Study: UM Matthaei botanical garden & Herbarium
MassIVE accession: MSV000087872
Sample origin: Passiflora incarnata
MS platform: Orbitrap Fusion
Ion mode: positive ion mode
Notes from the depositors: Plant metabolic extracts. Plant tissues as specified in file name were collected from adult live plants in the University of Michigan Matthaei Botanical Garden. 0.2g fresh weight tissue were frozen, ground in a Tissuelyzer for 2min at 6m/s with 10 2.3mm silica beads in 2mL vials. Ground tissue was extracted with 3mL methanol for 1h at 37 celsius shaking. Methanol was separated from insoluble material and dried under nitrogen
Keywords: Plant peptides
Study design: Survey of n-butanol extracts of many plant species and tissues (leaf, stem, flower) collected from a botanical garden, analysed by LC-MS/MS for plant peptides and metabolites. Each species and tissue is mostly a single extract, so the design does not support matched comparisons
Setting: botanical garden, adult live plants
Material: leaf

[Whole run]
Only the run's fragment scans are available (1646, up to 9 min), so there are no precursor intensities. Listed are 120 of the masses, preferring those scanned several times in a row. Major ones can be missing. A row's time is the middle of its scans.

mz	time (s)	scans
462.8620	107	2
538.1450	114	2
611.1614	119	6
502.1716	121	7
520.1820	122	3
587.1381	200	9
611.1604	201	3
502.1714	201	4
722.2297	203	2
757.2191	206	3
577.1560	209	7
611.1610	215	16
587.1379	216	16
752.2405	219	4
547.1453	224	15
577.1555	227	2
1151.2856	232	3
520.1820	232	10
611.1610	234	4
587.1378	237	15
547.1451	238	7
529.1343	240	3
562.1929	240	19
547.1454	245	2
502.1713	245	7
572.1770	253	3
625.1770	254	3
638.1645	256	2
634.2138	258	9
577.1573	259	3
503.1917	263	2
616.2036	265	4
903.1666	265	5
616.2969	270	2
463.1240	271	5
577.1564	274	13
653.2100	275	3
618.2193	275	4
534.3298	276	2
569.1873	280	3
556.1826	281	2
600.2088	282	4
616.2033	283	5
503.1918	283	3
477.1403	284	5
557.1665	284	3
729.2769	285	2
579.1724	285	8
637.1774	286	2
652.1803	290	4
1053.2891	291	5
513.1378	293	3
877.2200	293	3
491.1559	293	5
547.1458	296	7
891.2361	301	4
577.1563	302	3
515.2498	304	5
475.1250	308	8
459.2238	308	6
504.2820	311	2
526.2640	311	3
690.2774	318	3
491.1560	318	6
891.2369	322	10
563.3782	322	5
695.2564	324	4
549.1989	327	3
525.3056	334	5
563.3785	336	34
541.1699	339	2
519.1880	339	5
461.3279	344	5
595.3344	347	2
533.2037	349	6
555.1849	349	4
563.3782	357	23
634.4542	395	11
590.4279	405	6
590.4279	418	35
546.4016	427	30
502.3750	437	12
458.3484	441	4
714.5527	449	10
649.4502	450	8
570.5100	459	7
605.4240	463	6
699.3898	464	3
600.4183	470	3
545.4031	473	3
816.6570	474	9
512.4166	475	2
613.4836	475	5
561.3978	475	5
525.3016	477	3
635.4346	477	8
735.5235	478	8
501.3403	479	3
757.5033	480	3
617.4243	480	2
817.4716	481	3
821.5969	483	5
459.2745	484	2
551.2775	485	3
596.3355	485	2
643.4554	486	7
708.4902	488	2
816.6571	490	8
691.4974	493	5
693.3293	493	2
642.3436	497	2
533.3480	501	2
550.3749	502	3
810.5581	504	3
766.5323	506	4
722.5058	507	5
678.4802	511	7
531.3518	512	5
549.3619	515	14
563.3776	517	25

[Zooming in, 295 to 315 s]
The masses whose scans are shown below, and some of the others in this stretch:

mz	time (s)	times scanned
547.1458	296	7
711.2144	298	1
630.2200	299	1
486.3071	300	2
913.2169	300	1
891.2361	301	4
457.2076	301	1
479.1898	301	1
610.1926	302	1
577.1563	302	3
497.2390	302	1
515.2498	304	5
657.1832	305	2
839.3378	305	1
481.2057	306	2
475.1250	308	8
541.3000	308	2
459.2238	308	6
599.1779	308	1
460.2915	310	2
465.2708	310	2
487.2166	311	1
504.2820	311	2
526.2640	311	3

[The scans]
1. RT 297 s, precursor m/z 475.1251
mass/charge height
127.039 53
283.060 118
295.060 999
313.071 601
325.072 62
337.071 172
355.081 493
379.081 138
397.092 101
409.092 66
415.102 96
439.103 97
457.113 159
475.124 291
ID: Ion C23H23O11+, likely [M+H]+ of C23H22O11; structure open.
Peaks:
- 127.039 C6H7O3+
- 283.060 C16H11O5+
- 295.060 C17H11O5+
- 313.071 C17H13O6+
- 325.072 C18H13O6+
- 337.071 C19H13O6+
- 355.081 C19H15O7+
- 379.081 C21H15O7+
- 397.092 C21H17O8+ (C2H6O3 lost)
- 409.092 C22H17O8+
- 415.102 C21H19O9+ (C2H4O2 lost)
- 439.103 C23H19O9+ (2 H2O lost)
- 457.113 C23H21O10+ (H2O lost)
- 475.124 C23H23O11+ precursor

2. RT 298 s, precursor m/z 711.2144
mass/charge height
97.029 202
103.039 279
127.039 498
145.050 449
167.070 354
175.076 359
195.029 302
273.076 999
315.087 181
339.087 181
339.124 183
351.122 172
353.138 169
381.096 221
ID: Ion C32H39O18+, likely [M+H]+ of C32H38O18; structure open. Class: Flavonoids.
Peaks:
- 97.029 C5H5O2+
- 103.039 C4H7O3+
- 127.039 C6H7O3+
- 145.050 C6H9O4+
- 167.070 C9H11O3+
- 175.076 C11H11O2+
- 195.029 C9H7O5+
- 273.076 C15H13O5+
- 315.087 C17H15O6+
- 339.087 C19H15O6+
- 339.124 C20H19O5+
- 351.122 C21H19O5+
- 353.138 C21H21O5+
- 381.096 C21H17O7+
Possible structures for C32H38O18 [M+H]+ (probability):
- 0.20 CC(O)(CC(=O)O)CC(=O)OCC1OC(Oc2cc(O)c3c(c2)OC(c2ccc(O)cc2)CC3=O)C(OC2OCC(O)(CO)C2O)C(O)C1O (in silico)
- 0.03 CC(O)(CC(=O)O)CC(=O)OCC1OC(Oc2cc(O)c3c(c2)OC(c2ccc(O)cc2)CC3=O)C(OC2OCC(O)C(O)C2O)C(O)C1O (in silico)
- 0.77 other

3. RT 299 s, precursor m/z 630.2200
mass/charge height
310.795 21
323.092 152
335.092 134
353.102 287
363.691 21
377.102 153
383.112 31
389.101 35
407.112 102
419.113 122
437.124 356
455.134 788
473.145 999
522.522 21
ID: Ranked ion formulas (unconfirmed): C31H36NO13+ 0.21.

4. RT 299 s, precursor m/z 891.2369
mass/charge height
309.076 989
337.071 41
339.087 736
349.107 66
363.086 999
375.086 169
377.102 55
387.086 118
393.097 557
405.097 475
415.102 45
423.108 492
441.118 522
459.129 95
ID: Ion formula probably C44H43O20+.
Peaks:
- 309.076 C18H13O5+
- 337.071 C19H13O6+
- 339.087 C19H15O6+
- 349.107 C21H17O5+
- 363.086 C21H15O6+
- 375.086 C22H15O6+
- 377.102 C22H17O6+
- 387.086 C23H15O6+
- 393.097 C22H17O7+
- 405.097 C23H17O7+
- 415.102 C21H19O9+
- 423.108 C23H19O8+
- 441.118 C23H21O9+
- 459.129 C23H23O10+

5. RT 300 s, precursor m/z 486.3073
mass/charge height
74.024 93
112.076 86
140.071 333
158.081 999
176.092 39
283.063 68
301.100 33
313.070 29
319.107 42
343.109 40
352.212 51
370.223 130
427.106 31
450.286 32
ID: Ranked ion formulas (unconfirmed): C25H44NO8+ 0.83. If right, neutral C25H43NO8, [M+H]+. If C25H44NO8+: peaks explained: 370.223 C19H32NO6+, 352.212 C19H30NO5+, 158.081 C7H12NO3+, 140.071 C7H10NO2+, 112.076 C6H10NO+, 74.024 C2H4NO2+.

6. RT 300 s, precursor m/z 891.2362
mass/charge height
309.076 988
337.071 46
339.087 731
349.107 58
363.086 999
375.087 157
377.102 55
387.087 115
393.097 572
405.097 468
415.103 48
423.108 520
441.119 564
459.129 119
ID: Ion formula probably C44H43O20+.
Peaks:
- 309.076 C18H13O5+
- 337.071 C19H13O6+
- 339.087 C19H15O6+
- 349.107 C21H17O5+
- 363.086 C21H15O6+
- 375.087 C22H15O6+
- 377.102 C22H17O6+
- 387.087 C23H15O6+
- 393.097 C22H17O7+
- 405.097 C23H17O7+
- 415.103 C21H19O9+
- 423.108 C23H19O8+
- 441.119 C23H21O9+
- 459.129 C23H23O10+

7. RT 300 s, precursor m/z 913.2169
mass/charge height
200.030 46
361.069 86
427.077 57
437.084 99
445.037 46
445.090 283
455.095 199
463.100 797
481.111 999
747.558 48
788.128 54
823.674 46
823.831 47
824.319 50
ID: Ion C44H42NaO20+, likely [M+Na]+ of C44H42O20; structure open. Another ion of the same compound would help confirm this.
Peaks:
- 437.084 C21H18NaO9+

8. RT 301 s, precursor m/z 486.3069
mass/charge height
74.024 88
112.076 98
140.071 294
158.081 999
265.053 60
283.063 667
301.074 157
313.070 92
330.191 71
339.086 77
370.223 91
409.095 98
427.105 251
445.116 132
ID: Ion formula probably C25H44NO8+. A better scan would help confirm this.
Peaks:
- 74.024 C2H4NO2+
- 112.076 C6H10NO+
- 140.071 C7H10NO2+
- 158.081 C7H12NO3+
- 330.191 C16H28NO6+
- 370.223 C19H32NO6+

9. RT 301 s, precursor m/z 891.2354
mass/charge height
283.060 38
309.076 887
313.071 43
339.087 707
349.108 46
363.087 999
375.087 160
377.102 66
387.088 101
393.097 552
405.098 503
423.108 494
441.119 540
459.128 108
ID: Comes out with scan 7, and the two masses fit one molecule, C44H42O20, as [M+Na]+ there and [M+H]+ here. So this ion is probably C44H43O20+.
Peaks:
- 309.076 C18H13O5+
- 313.071 C17H13O6+
- 339.087 C19H15O6+
- 349.108 C21H17O5+
- 363.087 C21H15O6+
- 375.087 C22H15O6+
- 377.102 C22H17O6+
- 387.088 C23H15O6+
- 393.097 C22H17O7+
- 405.098 C23H17O7+
- 423.108 C23H19O8+
- 441.119 C23H21O9+
- 459.128 C23H23O10+

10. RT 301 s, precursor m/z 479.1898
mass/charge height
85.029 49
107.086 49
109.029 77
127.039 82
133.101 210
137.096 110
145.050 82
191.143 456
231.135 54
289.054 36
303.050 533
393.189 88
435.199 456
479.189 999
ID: Ion formula probably C24H31O10+. May be an in-source fragment.
Peaks:
- 85.029 C4H5O2+
- 107.086 C8H11+
- 109.029 C6H5O2+
- 127.039 C6H7O3+
- 133.101 C10H13+
- 137.096 C9H13O+
- 145.050 C6H9O4+
- 191.143 C13H19O+
- 303.050 C15H11O7+
- 435.199 C23H31O8+ (CO2 lost)
- 479.189 C24H31O10+ precursor

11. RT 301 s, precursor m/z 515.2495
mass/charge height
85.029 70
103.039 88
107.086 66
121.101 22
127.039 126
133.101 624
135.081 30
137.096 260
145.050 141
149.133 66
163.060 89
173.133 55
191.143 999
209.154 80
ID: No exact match. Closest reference: a known compound, CC1=C(C=CC(C)OC2OC(CO)C(O)C(O)C2OC2OCC(O)(CO)C2O)C(C)(C)CC(=O)C1 ([M+H]+ 503.2487), shifted by +12.0000 (+C). Ion C25H39O11+, neutral C25H38O11. The formula is firmer than the structure.
Peaks:
- 85.029 C4H5O2+
- 107.086 C8H11+
- 121.101 C9H13+
- 133.101 C10H13+
- 135.081 C9H11O+
- 137.096 C9H13O+
- 145.050 C6H9O4+
- 149.133 C11H17+
- 173.133 C13H17+
- 191.143 C13H19O+
- 209.154 C13H21O2+

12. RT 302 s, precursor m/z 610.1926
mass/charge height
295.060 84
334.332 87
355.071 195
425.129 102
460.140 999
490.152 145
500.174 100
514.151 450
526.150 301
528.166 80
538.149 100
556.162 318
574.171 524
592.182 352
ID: Ion formula probably C31H32NO12+.
Peaks:
- 295.060 C17H11O5+
- 355.071 C18H13NO7+•
- 460.140 C26H22NO7+
- 490.152 C27H24NO8+
- 514.151 C29H24NO8+
- 526.150 C30H24NO8+
- 528.166 C30H26NO8+
- 538.149 C31H24NO8+
- 556.162 C31H26NO9+ (3 H2O lost)
- 574.171 C31H28NO10+ (2 H2O lost)
- 592.182 C31H30NO11+ (H2O lost)

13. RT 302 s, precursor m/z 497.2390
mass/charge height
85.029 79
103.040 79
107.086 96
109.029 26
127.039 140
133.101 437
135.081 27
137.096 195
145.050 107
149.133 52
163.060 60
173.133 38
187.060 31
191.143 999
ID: Appears at about the same time as scan 11, and the two masses fit one molecule, C25H38O11, as [M+H]+ there and [M+H-H2O]+ here. The ion is then C25H37O10+.
Peaks:
- 85.029 C4H5O2+
- 103.040 C4H7O3+
- 107.086 C8H11+
- 127.039 C6H7O3+
- 133.101 C10H13+
- 137.096 C9H13O+
- 145.050 C6H9O4+
- 149.133 C11H17+
- 163.060 C6H11O5+
- 191.143 C13H19O+

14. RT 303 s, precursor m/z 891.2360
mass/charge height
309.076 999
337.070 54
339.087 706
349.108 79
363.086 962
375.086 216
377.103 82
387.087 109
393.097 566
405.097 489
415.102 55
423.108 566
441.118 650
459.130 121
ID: Appears at about the same time as scan 7, and together they fit one molecule, C44H42O20, as [M+Na]+ there and [M+H]+ here. That would make the ion C44H43O20+.
Peaks:
- 309.076 C18H13O5+
- 337.070 C19H13O6+
- 339.087 C19H15O6+
- 349.108 C21H17O5+
- 363.086 C21H15O6+
- 375.086 C22H15O6+
- 377.103 C22H17O6+
- 387.087 C23H15O6+
- 393.097 C22H17O7+
- 405.097 C23H17O7+
- 415.102 C21H19O9+
- 423.108 C23H19O8+
- 441.118 C23H21O9+
- 459.130 C23H23O10+

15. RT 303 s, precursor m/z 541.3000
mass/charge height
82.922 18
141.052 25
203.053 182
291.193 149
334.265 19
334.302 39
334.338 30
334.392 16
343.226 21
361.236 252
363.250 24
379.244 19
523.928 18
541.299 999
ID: Ion formula probably C26H46NaO10+. Another ion of the same compound would help confirm this.
Peaks:
- 141.052 C5H10NaO3+
- 203.053 C6H12NaO6+
- 291.193 C16H28NaO3+
- 343.226 C20H32NaO3+
- 361.236 C20H34NaO4+
- 363.250 C20H36NaO4+
- 379.244 C20H36NaO5+
- 541.299 C26H46NaO10+ precursor

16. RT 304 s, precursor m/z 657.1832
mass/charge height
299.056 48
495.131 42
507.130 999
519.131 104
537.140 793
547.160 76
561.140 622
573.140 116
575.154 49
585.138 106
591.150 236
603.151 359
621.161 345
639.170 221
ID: Ion formula probably C32H33O15+.
Peaks:
- 299.056 C16H11O6+
- 495.131 C26H23O10+
- 507.130 C27H23O10+
- 519.131 C28H23O10+
- 537.140 C28H25O11+
- 547.160 C30H27O10+
- 561.140 C30H25O11+
- 573.140 C31H25O11+
- 575.154 C31H27O11+
- 585.138 C32H25O11+
- 591.150 C31H27O12+
- 603.151 C32H27O12+ (3 H2O lost)
- 621.161 C32H29O13+ (2 H2O lost)
- 639.170 C32H31O14+ (H2O lost)

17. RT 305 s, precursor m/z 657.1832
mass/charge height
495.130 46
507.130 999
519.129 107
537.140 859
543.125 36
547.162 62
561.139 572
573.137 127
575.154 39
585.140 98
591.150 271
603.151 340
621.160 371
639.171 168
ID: Ion formula probably C32H33O15+.
Peaks:
- 495.130 C26H23O10+
- 507.130 C27H23O10+
- 519.129 C28H23O10+
- 537.140 C28H25O11+
- 547.162 C30H27O10+
- 561.139 C30H25O11+
- 573.137 C31H25O11+
- 585.140 C32H25O11+
- 591.150 C31H27O12+
- 603.151 C32H27O12+ (3 H2O lost)
- 621.160 C32H29O13+ (2 H2O lost)
- 639.171 C32H31O14+ (H2O lost)

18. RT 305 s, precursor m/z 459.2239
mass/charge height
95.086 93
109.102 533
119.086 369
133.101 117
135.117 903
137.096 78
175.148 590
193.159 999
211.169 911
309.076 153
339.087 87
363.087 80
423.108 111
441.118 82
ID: [M+H]+ of C22H34O10; a weak lead is CC1=CC(=O)CC(C)(C)C1CCC(C)OC1OC(COC(=O)CC(=O)O)C(O)C(O)C1O or something close to it. Class: Fatty Acyls.
Peaks:
- 95.086 C7H11+
- 109.102 C8H13+
- 119.086 C9H11+
- 133.101 C10H13+
- 135.117 C10H15+
- 137.096 C9H13O+
- 175.148 C13H19+
- 193.159 C13H21O+
- 211.169 C13H23O2+

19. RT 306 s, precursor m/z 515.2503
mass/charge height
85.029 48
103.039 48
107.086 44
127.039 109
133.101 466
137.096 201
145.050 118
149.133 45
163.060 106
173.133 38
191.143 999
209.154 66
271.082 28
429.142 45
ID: Ion C25H39O11+, likely [M+H]+ of C25H38O11; structure open. Class: Saccharolipids.
Peaks:
- 85.029 C4H5O2+
- 103.039 C4H7O3+
- 107.086 C8H11+
- 127.039 C6H7O3+
- 133.101 C10H13+
- 137.096 C9H13O+
- 145.050 C6H9O4+
- 149.133 C11H17+
- 163.060 C6H11O5+
- 191.143 C13H19O+
- 209.154 C13H21O2+
Possible structures for C25H38O11 [M+H]+ (probability):
- 0.09 CC1=CC(=O)CC(C)(C)C1C=CC(C)OC1OC(CO)C(O)C(OC(=O)CC(C)(O)CC(=O)O)C1O (in silico)
- 0.09 CC1=CC(=O)CC(C)(C)C1C=CC(C)OC1OC(COC(=O)CC(C)(O)CC(=O)O)C(O)C(O)C1O (in silico)
- 0.82 other

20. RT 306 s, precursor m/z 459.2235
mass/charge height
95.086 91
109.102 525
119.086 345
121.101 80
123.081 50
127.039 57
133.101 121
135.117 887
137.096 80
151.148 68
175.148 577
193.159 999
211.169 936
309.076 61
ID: [M+H]+ of C22H34O10; a weak lead is CC1=CC(=O)CC(C)(C)C1CCC(C)OC1OC(COC(=O)CC(=O)O)C(O)C(O)C1O or something close to it.
Peaks:
- 95.086 C7H11+
- 109.102 C8H13+
- 119.086 C9H11+
- 121.101 C9H13+
- 123.081 C8H11O+
- 127.039 C6H7O3+
- 133.101 C10H13+
- 135.117 C10H15+
- 137.096 C9H13O+
- 151.148 C11H19+
- 175.148 C13H19+
- 193.159 C13H21O+
- 211.169 C13H23O2+

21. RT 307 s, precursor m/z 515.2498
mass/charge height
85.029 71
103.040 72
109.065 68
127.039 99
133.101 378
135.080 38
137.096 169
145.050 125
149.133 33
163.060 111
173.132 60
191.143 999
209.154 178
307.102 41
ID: Ion C25H39O11+, likely [M+H]+ of C25H38O11; structure open.
Peaks:
- 85.029 C4H5O2+
- 103.040 C4H7O3+
- 109.065 C7H9O+
- 127.039 C6H7O3+
- 133.101 C10H13+
- 137.096 C9H13O+
- 145.050 C6H9O4+
- 163.060 C6H11O5+
- 173.132 C13H17+
- 191.143 C13H19O+
- 209.154 C13H21O2+
- 307.102 C12H19O9+
Possible structures for C25H38O11 [M+H]+ (probability):
- 0.09 CC1=CC(=O)CC(C)(C)C1C=CC(C)OC1OC(CO)C(O)C(OC(=O)CC(C)(O)CC(=O)O)C1O (in silico)
- 0.09 CC1=CC(=O)CC(C)(C)C1C=CC(C)OC1OC(COC(=O)CC(C)(O)CC(=O)O)C(O)C(O)C1O (in silico)
- 0.82 other

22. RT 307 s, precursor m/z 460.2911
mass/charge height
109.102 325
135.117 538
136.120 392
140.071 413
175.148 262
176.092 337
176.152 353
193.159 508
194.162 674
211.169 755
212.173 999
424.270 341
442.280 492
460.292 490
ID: Ion formula probably C23H42NO8+. A better scan would help confirm this.
Peaks:
- 109.102 C8H13+
- 135.117 C10H15+
- 175.148 C13H19+
- 176.092 C7H14NO4+
- 193.159 C13H21O+
- 211.169 C13H23O2+
- 424.270 C23H38NO6+ (2 H2O lost)
- 442.280 C23H40NO7+ (H2O lost)
- 460.292 C23H42NO8+ precursor

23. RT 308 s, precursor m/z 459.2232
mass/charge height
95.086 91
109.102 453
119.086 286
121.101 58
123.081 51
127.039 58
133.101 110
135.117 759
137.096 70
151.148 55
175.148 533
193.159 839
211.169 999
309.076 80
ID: [M+H]+ of C22H34O10; a weak lead is CC1=CC(=O)CC(C)(C)C1CCC(C)OC1OC(COC(=O)CC(=O)O)C(O)C(O)C1O or something close to it. Class: Fatty Acyls.
Peaks:
- 95.086 C7H11+
- 109.102 C8H13+
- 119.086 C9H11+
- 121.101 C9H13+
- 123.081 C8H11O+
- 127.039 C6H7O3+
- 133.101 C10H13+
- 135.117 C10H15+
- 137.096 C9H13O+
- 151.148 C11H19+
- 175.148 C13H19+
- 193.159 C13H21O+
- 211.169 C13H23O2+

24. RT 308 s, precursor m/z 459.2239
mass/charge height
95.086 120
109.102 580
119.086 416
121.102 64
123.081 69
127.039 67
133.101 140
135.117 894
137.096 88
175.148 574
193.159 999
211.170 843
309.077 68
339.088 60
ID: [M+H]+ of C22H34O10; a weak lead is CC1=CC(=O)CC(C)(C)C1CCC(C)OC1OC(COC(=O)CC(=O)O)C(O)C(O)C1O or something close to it. Class: Fatty Acyls.
Peaks:
- 95.086 C7H11+
- 109.102 C8H13+
- 119.086 C9H11+
- 121.102 C9H13+
- 123.081 C8H11O+
- 127.039 C6H7O3+
- 133.101 C10H13+
- 135.117 C10H15+
- 137.096 C9H13O+
- 175.148 C13H19+
- 193.159 C13H21O+
- 211.170 C13H23O2+

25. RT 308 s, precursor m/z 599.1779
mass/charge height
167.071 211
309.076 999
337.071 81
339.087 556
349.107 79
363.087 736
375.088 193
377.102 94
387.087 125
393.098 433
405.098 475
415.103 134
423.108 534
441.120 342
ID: Ranked ion formulas (unconfirmed): C30H31O13+ 0.32.

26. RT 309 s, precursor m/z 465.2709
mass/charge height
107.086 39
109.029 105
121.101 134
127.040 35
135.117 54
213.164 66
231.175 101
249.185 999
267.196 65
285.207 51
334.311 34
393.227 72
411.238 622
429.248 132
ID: Ranked ion formulas (unconfirmed): C22H41O10+ 0.48. Losses from the precursor: 3 H2O to 411.238. Fragments with one fitting formula: 135.117 C10H15+, 121.101 C9H13+, 109.029 C6H5O2+.

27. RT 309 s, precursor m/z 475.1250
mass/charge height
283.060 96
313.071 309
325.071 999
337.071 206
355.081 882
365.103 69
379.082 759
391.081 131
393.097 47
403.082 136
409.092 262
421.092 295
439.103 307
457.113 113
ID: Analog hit: Swertiajaponin | COc1cc2oc(-c3ccc(O)c(O)c3)cc(=O)c2c(O)c1C1OC(CO)C(O)C(O)C1O | [M+H]+ | delta +12.0000 | +C. Ion C23H23O11+, neutral C23H22O11. The link is tentative.
Peaks:
- 283.060 C16H11O5+
- 313.071 C17H13O6+
- 325.071 C18H13O6+
- 337.071 C19H13O6+
- 355.081 C19H15O7+
- 365.103 C21H17O6+
- 379.082 C21H15O7+
- 391.081 C22H15O7+
- 393.097 C22H17O7+
- 403.082 C23H15O7+
- 409.092 C22H17O8+
- 421.092 C23H17O8+ (3 H2O lost)
- 439.103 C23H19O9+ (2 H2O lost)
- 457.113 C23H21O10+ (H2O lost)

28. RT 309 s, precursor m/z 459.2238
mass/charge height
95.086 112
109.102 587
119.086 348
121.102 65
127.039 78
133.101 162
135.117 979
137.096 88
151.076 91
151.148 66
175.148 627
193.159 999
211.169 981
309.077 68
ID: [M+H]+ of C22H34O10; a weak lead is CC1=CC(=O)CC(C)(C)C1CCC(C)OC1OC(COC(=O)CC(=O)O)C(O)C(O)C1O or something close to it. Class: Fatty Acyls.
Peaks:
- 95.086 C7H11+
- 109.102 C8H13+
- 119.086 C9H11+
- 121.102 C9H13+
- 127.039 C6H7O3+
- 133.101 C10H13+
- 135.117 C10H15+
- 137.096 C9H13O+
- 151.076 C9H11O2+
- 151.148 C11H19+
- 175.148 C13H19+
- 193.159 C13H21O+
- 211.169 C13H23O2+

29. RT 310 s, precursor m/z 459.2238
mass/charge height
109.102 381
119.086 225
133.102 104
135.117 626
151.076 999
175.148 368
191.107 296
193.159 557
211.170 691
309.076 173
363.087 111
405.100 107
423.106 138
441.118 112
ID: [M+H]+ of C22H34O10; a weak lead is CC1=CC(=O)CC(C)(C)C1CCC(C)OC1OC(COC(=O)CC(=O)O)C(O)C(O)C1O or something close to it. Class: Fatty Acyls.
Peaks:
- 109.102 C8H13+
- 119.086 C9H11+
- 133.102 C10H13+
- 135.117 C10H15+
- 151.076 C9H11O2+
- 175.148 C13H19+
- 191.107 C12H15O2+
- 193.159 C13H21O+
- 211.170 C13H23O2+

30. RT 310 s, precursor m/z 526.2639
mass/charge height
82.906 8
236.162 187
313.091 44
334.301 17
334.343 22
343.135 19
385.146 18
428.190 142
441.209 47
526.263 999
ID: Ion C26H40NO10+, likely [M+NH4]+ of C26H36O10; structure open. Class: Prenol lipids. A better scan would help confirm this.
Peaks:
- 313.091 C14H17O8+
- 526.263 C26H40NO10+ precursor

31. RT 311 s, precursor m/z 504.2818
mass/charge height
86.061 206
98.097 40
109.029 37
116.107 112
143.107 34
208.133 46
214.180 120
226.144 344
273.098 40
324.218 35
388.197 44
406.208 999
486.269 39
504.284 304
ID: Ion formula probably C24H42NO10+. A better scan would help confirm this.
Peaks:
- 208.133 C12H18NO2+
- 214.180 C12H24NO2+
- 226.144 C12H20NO3+
- 388.197 C18H30NO8+
- 406.208 C18H32NO9+ (C6H10O lost)
- 504.284 C24H42NO10+ precursor

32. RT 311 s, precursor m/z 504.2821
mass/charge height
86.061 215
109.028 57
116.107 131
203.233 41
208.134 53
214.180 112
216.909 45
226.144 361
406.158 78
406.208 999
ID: Ion formula probably C24H42NO10+. A better scan would help confirm this.
Peaks:
- 109.028 C6H5O2+
- 208.134 C12H18NO2+
- 214.180 C12H24NO2+
- 226.144 C12H20NO3+
- 406.208 C18H32NO9+ (C6H10O lost)

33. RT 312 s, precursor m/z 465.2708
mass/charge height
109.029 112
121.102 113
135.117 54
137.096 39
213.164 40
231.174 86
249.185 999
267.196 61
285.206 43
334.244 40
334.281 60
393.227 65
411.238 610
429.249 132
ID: Ranked ion formulas (unconfirmed): C22H41O10+ 0.47; C23H37N4O6+ 0.21. Losses from the precursor: 2 H2O to 429.249, 3 H2O to 411.238. Fragments with one fitting formula: 135.117 C10H15+, 121.102 C9H13+, 109.029 C6H5O2+.

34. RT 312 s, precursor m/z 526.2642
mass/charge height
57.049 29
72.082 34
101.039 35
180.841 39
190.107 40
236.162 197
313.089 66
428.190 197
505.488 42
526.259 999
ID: Fragments with one fitting formula: 101.039 C8H5+, 72.082 C4H10N+.

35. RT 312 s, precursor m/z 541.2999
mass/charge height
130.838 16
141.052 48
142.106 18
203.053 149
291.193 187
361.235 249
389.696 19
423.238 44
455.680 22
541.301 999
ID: Ion formula probably C26H46NaO10+. Another ion of the same compound would help confirm this.
Peaks:
- 141.052 C5H10NaO3+
- 203.053 C6H12NaO6+
- 291.193 C16H28NaO3+
- 361.235 C20H34NaO4+
- 541.301 C26H46NaO10+ precursor

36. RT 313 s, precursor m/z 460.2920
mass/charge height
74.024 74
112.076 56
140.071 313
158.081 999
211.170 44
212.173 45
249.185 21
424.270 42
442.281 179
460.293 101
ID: Ion formula probably C23H42NO8+. A better scan would help confirm this.
Peaks:
- 158.081 C7H12NO3+
- 211.170 C13H23O2+
- 424.270 C23H38NO6+ (2 H2O lost)
- 442.281 C23H40NO7+ (H2O lost)
- 460.293 C23H42NO8+ precursor

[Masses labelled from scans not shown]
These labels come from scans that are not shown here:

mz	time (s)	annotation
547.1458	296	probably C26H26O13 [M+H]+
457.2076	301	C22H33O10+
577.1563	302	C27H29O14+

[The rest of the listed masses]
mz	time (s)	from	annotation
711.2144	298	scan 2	probably C32H38O18 [M+H]+
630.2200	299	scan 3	no label
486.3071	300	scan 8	tentatively C25H44NO8+
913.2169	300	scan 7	probably C44H42O20 [M+Na]+
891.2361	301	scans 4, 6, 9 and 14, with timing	probably [M+H]+ of the molecule that gives 913.2169 (C44H42O20)
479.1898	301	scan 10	tentatively C24H31O10+
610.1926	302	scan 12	tentatively C31H32NO12+
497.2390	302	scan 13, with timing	probably [M+H-H2O]+ of the molecule that gives 515.2498 (C25H38O11)
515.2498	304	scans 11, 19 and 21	probably C25H38O11 [M+H]+
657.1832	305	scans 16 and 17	tentatively C32H33O15+
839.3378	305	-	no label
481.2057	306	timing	probably [M+Na]+ of the molecule that gives 459.2238 (C22H34O10)
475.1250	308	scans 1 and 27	probably C23H22O11 [M+H]+
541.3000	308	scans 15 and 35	tentatively C26H46NaO10+
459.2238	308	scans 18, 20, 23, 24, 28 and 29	tentatively CC1=CC(=O)CC(C)(C)C1CCC(C)OC1OC(COC(=O)CC(=O)O)C(O)C(O)C1O or an isomer, C22H34O10 [M+H]+
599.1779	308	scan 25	no label
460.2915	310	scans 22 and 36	tentatively C23H42NO8+
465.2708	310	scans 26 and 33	no label
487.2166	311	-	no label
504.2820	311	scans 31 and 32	tentatively C24H42NO10+
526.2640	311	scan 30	probably C26H36O10 [M+NH4]+

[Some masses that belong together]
- At 300 s, 2 masses probably come from one molecule, C44H42O20: 913.2169 [M+Na]+ and 891.2361 [M+H]+.
- At 304 s, 2 masses probably come from one molecule, C25H38O11: 515.2498 [M+H]+ and 497.2390 [M+H-H2O]+.
- At 308 s, 2 masses probably come from one molecule, tentatively CC1=CC(=O)CC(C)(C)C1CCC(C)OC1OC(COC(=O)CC(=O)O)C(O)C(O)C1O or an isomer (C22H34O10): 459.2238 [M+H]+ and 481.2057 [M+Na]+.